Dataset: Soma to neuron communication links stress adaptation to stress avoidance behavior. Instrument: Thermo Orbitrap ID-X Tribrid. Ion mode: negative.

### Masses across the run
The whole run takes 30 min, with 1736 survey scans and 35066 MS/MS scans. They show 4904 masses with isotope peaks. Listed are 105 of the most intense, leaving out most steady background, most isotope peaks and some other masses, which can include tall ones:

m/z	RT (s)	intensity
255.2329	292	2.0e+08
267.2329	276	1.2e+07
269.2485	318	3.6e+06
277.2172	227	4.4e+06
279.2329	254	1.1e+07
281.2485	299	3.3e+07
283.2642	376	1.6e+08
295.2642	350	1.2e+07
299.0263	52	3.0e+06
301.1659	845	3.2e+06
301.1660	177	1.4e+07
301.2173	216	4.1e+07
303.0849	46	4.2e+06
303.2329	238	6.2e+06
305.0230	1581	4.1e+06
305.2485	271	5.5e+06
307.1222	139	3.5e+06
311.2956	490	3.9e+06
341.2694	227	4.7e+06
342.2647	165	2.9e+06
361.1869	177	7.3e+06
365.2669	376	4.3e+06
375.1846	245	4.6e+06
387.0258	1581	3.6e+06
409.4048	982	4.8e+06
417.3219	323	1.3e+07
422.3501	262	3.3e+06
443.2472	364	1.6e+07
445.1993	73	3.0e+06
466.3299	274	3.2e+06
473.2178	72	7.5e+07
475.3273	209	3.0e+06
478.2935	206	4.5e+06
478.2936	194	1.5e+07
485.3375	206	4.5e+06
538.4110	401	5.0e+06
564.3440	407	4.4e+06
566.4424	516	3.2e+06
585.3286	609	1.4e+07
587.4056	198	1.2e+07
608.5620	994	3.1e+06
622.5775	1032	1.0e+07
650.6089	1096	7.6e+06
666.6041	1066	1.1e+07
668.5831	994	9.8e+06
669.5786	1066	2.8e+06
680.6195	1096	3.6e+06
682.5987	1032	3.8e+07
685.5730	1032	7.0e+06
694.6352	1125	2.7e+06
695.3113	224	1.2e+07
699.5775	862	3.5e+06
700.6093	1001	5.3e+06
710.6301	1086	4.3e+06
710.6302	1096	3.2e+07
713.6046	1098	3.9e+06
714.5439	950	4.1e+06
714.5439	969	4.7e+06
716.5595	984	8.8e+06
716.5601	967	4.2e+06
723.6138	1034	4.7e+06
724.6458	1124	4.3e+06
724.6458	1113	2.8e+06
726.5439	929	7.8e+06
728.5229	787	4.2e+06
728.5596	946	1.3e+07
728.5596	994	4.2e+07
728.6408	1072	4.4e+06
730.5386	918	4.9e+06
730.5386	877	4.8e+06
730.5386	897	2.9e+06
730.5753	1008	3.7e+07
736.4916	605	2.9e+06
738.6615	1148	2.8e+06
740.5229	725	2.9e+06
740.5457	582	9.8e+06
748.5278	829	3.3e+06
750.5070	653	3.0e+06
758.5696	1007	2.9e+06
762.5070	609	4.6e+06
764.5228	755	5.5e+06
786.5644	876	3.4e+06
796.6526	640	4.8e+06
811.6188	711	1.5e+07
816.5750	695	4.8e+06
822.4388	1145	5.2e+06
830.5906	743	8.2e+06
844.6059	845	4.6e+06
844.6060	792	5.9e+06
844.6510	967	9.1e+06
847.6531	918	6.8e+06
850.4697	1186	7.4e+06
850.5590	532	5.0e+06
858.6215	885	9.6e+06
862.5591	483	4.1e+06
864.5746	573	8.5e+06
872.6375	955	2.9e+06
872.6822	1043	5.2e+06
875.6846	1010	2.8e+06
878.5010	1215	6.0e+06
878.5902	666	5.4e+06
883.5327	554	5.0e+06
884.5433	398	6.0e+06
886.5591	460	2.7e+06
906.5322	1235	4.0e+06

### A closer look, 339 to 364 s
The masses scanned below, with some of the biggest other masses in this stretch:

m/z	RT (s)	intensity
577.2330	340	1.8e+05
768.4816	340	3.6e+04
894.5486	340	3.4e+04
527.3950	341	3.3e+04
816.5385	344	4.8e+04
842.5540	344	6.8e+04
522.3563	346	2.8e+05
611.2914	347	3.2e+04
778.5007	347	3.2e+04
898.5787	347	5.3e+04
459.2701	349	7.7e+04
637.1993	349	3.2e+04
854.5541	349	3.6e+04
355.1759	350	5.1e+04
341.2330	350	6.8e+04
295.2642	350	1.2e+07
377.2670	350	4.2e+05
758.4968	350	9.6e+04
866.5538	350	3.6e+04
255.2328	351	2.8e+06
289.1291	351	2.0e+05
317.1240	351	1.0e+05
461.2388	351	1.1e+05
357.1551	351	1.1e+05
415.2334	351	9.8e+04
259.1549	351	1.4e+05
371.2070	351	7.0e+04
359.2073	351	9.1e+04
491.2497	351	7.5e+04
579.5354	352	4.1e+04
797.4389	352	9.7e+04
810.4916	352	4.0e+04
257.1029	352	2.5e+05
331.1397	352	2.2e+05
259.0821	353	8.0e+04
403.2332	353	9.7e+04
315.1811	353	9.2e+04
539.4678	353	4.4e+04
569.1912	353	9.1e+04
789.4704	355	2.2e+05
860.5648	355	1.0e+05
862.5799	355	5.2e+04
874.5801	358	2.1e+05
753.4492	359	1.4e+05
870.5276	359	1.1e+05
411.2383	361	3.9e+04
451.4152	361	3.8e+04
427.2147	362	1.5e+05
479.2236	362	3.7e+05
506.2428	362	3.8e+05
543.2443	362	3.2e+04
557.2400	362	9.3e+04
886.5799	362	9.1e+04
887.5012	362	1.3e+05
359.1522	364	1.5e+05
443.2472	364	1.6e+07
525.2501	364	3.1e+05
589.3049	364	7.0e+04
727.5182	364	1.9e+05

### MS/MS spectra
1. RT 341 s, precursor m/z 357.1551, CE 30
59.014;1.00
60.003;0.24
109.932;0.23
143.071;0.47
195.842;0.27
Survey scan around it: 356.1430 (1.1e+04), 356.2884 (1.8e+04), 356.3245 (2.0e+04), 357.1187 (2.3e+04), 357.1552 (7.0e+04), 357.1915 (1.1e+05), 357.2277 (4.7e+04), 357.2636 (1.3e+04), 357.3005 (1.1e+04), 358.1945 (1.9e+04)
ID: Best ion formula, uncertain: C17H25O8-. Confidence 0.54. The spectrum may be mixed.
Fragment ions:
  59.014 C2H3O2-
  143.071 C7H11O3-

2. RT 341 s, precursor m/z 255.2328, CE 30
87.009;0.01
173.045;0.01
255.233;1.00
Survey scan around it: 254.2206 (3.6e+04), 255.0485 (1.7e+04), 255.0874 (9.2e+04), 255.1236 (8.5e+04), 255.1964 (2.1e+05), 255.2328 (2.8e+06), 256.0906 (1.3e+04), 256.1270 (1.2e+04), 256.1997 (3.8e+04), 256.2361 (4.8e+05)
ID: Best ion formula, uncertain: C16H31O2-. This scan alone may not settle the call.

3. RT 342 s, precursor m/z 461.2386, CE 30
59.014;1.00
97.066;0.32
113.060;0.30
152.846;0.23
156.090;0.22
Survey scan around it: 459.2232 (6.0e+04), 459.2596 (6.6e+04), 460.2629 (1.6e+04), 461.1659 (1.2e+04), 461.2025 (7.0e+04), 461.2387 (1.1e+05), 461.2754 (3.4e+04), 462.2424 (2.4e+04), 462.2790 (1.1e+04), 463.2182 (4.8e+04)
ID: Composition C22H37O10-; not identified further. Confidence 1.00.
Fragment ions:
  59.014 C2H3O2-
  97.066 C6H9O-
  113.060 C6H9O2-

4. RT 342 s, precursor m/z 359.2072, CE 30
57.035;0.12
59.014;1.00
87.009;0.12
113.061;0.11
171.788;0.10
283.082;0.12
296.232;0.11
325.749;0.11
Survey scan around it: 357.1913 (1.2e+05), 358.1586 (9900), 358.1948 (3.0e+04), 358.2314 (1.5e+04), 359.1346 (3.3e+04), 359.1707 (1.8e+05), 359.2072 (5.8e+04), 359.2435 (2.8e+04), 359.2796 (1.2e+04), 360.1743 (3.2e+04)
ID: Composition C18H31O7-; not identified further. Confidence 0.96.
Fragment ions:
  57.035 C3H5O-
  59.014 C2H3O2-
  87.009 C3H3O3-
  113.061 C6H9O2-

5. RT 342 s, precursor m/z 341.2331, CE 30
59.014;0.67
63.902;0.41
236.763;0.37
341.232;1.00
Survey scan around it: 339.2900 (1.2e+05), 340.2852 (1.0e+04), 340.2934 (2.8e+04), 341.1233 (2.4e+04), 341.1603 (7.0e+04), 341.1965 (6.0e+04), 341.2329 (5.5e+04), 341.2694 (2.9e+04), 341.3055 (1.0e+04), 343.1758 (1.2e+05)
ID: Best ion formula, uncertain: C19H33O5-. The spectrum may be mixed.

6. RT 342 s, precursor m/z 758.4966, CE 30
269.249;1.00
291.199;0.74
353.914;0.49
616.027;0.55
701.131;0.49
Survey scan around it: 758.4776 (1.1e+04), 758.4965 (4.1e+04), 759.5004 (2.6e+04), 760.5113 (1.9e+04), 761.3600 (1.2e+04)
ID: A weak lead: PS 34:2, C40H74NO10P, [M-H]-. Confidence 0.62.
Fragment ions:
  269.249 C17H33O2-
  291.199 C21H25N-•

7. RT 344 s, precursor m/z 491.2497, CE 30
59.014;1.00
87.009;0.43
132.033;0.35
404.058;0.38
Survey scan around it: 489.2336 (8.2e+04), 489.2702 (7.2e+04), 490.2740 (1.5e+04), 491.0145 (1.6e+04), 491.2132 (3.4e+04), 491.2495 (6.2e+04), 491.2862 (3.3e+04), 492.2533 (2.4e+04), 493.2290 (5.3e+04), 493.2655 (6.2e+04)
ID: Best ion formula, uncertain: C23H39O11-. This ion alone may not settle the call. Confidence 0.79. The spectrum may be mixed.
Fragment ions:
  59.014 C2H3O2-
  87.009 C3H3O3-

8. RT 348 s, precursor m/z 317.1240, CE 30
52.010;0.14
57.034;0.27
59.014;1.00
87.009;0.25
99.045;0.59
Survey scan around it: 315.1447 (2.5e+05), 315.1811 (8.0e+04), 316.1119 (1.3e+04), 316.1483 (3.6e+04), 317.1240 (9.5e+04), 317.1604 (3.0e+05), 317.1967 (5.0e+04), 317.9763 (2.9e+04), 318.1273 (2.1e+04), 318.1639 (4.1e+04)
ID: Composition C14H21O8-; not identified further. Confidence 0.95.
Fragment ions:
  57.034 C3H5O-
  59.014 C2H3O2-
  87.009 C3H3O3-
  99.045 C5H7O2-

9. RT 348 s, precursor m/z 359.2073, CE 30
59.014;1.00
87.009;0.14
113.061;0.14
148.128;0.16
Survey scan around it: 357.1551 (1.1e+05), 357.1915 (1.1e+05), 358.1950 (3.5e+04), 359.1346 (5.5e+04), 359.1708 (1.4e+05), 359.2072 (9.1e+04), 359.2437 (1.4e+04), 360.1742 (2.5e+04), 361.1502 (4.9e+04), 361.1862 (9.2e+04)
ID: Composition C18H31O7-; not identified further. Confidence 0.98.
Fragment ions:
  59.014 C2H3O2-
  87.009 C3H3O3-
  113.061 C6H9O2-

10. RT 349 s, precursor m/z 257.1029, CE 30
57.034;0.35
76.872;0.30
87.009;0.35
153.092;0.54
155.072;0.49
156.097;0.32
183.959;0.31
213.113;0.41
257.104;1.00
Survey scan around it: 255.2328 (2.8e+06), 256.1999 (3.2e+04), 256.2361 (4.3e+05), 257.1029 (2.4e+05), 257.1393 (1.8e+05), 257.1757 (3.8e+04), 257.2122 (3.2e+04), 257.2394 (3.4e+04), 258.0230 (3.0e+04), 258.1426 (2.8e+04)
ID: Composition C12H17O6-; not identified further. Confidence 0.99.
Fragment ions:
  57.034 C3H5O-
  87.009 C3H3O3-
  153.092 C9H13O2-
  155.072 C8H11O3-
  213.113 C11H17O4- (CO2 lost)
  257.104 C12H17O6- (precursor)

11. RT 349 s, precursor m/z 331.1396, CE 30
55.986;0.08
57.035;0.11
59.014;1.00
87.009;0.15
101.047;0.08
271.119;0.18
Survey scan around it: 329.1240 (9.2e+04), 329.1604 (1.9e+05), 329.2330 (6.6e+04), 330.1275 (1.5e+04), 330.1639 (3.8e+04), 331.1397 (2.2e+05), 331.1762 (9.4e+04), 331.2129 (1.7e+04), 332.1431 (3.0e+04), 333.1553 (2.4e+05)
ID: Composition C15H23O8-; not identified further. Confidence 0.99.
Fragment ions:
  57.035 C3H5O-
  59.014 C2H3O2-
  87.009 C3H3O3-
  271.119 C13H19O6- (C2H4O2 lost)

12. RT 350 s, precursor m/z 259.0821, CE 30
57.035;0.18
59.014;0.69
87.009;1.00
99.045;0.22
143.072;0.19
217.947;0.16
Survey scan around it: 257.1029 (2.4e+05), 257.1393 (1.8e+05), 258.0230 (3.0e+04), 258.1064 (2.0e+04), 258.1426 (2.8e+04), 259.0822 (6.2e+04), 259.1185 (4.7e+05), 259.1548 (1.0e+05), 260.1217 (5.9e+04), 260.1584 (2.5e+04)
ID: Composition C11H15O7-; not identified further. Confidence 0.99.
Fragment ions:
  57.035 C3H5O-
  59.014 C2H3O2-
  87.009 C3H3O3-
  99.045 C5H7O2-
  143.072 C7H11O3-

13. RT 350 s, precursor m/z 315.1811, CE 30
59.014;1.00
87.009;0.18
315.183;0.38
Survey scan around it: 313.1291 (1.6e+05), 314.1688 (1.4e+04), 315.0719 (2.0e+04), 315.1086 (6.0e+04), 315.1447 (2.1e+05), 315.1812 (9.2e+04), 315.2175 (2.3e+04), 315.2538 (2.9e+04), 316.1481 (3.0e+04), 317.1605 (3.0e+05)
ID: Composition C16H27O6-; not identified further. Confidence 0.99.
Fragment ions:
  59.014 C2H3O2-
  87.009 C3H3O3-
  315.183 C16H27O6- (precursor)

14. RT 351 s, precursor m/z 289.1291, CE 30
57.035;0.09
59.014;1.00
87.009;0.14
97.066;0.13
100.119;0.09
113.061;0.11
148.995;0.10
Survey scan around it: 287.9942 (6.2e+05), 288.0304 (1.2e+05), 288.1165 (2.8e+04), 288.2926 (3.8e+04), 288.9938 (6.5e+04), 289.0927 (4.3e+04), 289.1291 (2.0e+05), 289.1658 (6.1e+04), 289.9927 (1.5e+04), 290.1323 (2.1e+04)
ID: Best ion formula, uncertain: C13H21O7-. Confidence 0.77.
Fragment ions:
  57.035 C3H5O-
  59.014 C2H3O2-
  87.009 C3H3O3-
  97.066 C6H9O-
  113.061 C6H9O2-

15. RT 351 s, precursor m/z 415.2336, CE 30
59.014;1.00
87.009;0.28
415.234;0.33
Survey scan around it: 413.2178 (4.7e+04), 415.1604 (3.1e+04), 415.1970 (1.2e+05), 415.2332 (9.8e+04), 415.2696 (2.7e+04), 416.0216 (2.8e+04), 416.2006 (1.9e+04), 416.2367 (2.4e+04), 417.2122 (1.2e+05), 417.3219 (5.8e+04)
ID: Composition C21H35O8-; not identified further. Confidence 0.99.
Fragment ions:
  59.014 C2H3O2-
  87.009 C3H3O3-
  415.234 C21H35O8- (precursor)

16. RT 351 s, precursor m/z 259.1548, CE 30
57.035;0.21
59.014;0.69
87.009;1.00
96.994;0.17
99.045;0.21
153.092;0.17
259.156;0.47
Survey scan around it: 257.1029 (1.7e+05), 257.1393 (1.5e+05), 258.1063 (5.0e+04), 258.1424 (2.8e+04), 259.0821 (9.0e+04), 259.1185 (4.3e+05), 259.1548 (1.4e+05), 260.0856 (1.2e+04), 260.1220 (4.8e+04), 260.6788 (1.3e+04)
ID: Composition C13H23O5-; not identified further. Confidence 0.99.
Fragment ions:
  57.035 C3H5O-
  59.014 C2H3O2-
  87.009 C3H3O3-
  99.045 C5H7O2-
  153.092 C9H13O2-
  259.156 C13H23O5- (precursor)

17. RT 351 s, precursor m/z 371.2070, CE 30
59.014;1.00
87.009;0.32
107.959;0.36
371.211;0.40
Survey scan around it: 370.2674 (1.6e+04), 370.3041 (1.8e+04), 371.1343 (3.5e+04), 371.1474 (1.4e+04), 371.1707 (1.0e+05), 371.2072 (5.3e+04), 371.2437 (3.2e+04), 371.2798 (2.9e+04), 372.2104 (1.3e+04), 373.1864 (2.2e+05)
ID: Composition C19H31O7-; not identified further. Confidence 0.96.
Fragment ions:
  59.014 C2H3O2-
  87.009 C3H3O3-
  371.211 C19H31O7- (precursor)

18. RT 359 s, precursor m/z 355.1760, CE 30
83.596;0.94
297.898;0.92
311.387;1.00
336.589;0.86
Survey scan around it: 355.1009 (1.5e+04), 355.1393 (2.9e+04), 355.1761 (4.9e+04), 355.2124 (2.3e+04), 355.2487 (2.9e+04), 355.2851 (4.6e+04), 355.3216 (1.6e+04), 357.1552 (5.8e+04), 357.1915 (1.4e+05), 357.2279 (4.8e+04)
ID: Best ion formula, uncertain: C18H27O7-. This scan alone may not settle the call. Some main peaks are unassigned, so the spectrum may be mixed. The spectrum may be mixed.

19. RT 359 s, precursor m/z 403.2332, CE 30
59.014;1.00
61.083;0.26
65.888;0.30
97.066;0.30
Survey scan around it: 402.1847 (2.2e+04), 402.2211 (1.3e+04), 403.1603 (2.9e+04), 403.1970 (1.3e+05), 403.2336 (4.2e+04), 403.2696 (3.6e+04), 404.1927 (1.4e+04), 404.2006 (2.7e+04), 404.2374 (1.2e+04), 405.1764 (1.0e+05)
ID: Composition C20H35O8-; not identified further. Confidence 0.97.
Fragment ions:
  59.014 C2H3O2-
  97.066 C6H9O-

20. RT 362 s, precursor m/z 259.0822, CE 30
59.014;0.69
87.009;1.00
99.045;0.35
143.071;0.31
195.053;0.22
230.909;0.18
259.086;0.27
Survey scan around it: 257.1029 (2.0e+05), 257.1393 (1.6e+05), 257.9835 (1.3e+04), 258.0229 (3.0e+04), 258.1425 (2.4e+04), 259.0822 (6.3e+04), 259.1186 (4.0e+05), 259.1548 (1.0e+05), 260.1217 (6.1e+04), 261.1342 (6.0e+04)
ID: Composition C11H15O7-; not identified further. Confidence 0.99.
Fragment ions:
  59.014 C2H3O2-
  87.009 C3H3O3-
  99.045 C5H7O2-
  143.071 C7H11O3-

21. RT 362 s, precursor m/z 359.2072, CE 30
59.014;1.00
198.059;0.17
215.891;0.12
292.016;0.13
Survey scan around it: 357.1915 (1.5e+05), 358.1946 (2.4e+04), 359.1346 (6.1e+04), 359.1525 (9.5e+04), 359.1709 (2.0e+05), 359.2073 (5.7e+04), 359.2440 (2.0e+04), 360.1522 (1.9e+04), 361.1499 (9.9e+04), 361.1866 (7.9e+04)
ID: Best ion formula, uncertain: C18H31O7-. Confidence 0.86. The spectrum may be mixed.
Fragment ions:
  59.014 C2H3O2-

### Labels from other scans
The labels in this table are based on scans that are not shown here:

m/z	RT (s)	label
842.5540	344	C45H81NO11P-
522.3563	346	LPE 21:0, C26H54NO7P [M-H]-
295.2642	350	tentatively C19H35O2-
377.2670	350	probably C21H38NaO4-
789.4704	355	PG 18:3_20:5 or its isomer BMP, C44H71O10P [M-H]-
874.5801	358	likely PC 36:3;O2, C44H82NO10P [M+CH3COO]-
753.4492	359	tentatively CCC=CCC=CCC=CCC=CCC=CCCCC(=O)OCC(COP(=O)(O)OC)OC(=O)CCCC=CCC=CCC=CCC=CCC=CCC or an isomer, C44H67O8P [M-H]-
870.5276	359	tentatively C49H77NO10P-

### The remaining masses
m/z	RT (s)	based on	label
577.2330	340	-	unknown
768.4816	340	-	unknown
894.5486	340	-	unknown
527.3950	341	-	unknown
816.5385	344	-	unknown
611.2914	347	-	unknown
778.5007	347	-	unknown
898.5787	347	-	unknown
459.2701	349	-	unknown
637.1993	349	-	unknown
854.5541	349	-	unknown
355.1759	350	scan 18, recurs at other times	tentatively C18H27O7- (the spectrum may be mixed) (perhaps background, or a peak's tail)
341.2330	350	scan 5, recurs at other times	tentatively C19H33O5- (the spectrum may be mixed) (perhaps background, or a peak's tail)
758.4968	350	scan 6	tentatively PS 34:2, C40H74NO10P [M-H]-
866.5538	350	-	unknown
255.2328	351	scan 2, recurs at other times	tentatively C16H31O2- (perhaps background, or a peak's tail)
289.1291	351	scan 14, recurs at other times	tentatively C13H21O7- (perhaps background, or a peak's tail)
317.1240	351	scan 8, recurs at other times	C14H21O8- (perhaps background, or a peak's tail)
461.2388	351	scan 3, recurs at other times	C22H37O10- (perhaps background, or a peak's tail)
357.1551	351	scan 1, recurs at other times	tentatively C17H25O8- (the spectrum may be mixed) (perhaps background, or a peak's tail)
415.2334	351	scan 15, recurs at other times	C21H35O8- (perhaps background, or a peak's tail)
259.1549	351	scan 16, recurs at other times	C13H23O5- (perhaps background, or a peak's tail)
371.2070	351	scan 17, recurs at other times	C19H31O7- (perhaps background, or a peak's tail)
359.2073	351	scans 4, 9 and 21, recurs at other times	C18H31O7- (perhaps background, or a peak's tail)
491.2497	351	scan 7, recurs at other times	tentatively C23H39O11- (the spectrum may be mixed) (perhaps background, or a peak's tail)
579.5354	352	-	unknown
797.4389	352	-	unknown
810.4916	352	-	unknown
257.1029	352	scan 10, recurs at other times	C12H17O6- (perhaps background, or a peak's tail)
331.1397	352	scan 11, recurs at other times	C15H23O8- (perhaps background, or a peak's tail)
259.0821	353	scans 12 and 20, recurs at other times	C11H15O7- (perhaps background, or a peak's tail)
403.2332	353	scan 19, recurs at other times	C20H35O8- (perhaps background, or a peak's tail)
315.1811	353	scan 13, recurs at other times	C16H27O6- (perhaps background, or a peak's tail)
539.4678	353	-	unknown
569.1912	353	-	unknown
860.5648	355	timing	probably [M+HCOO]- of the molecule that gives 874.5801 (likely PC 36:3;O2)
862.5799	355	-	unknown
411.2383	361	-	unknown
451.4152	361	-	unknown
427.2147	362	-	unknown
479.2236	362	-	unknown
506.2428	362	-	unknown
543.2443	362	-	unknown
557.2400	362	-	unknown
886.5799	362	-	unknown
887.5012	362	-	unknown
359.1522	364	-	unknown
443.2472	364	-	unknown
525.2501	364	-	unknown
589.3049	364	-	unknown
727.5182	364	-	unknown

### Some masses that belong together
- At 358 s, 2 masses probably come from one molecule, likely PC 36:3;O2 (C44H82NO10P): 874.5801 [M+CH3COO]- and 860.5648 [M+HCOO]-.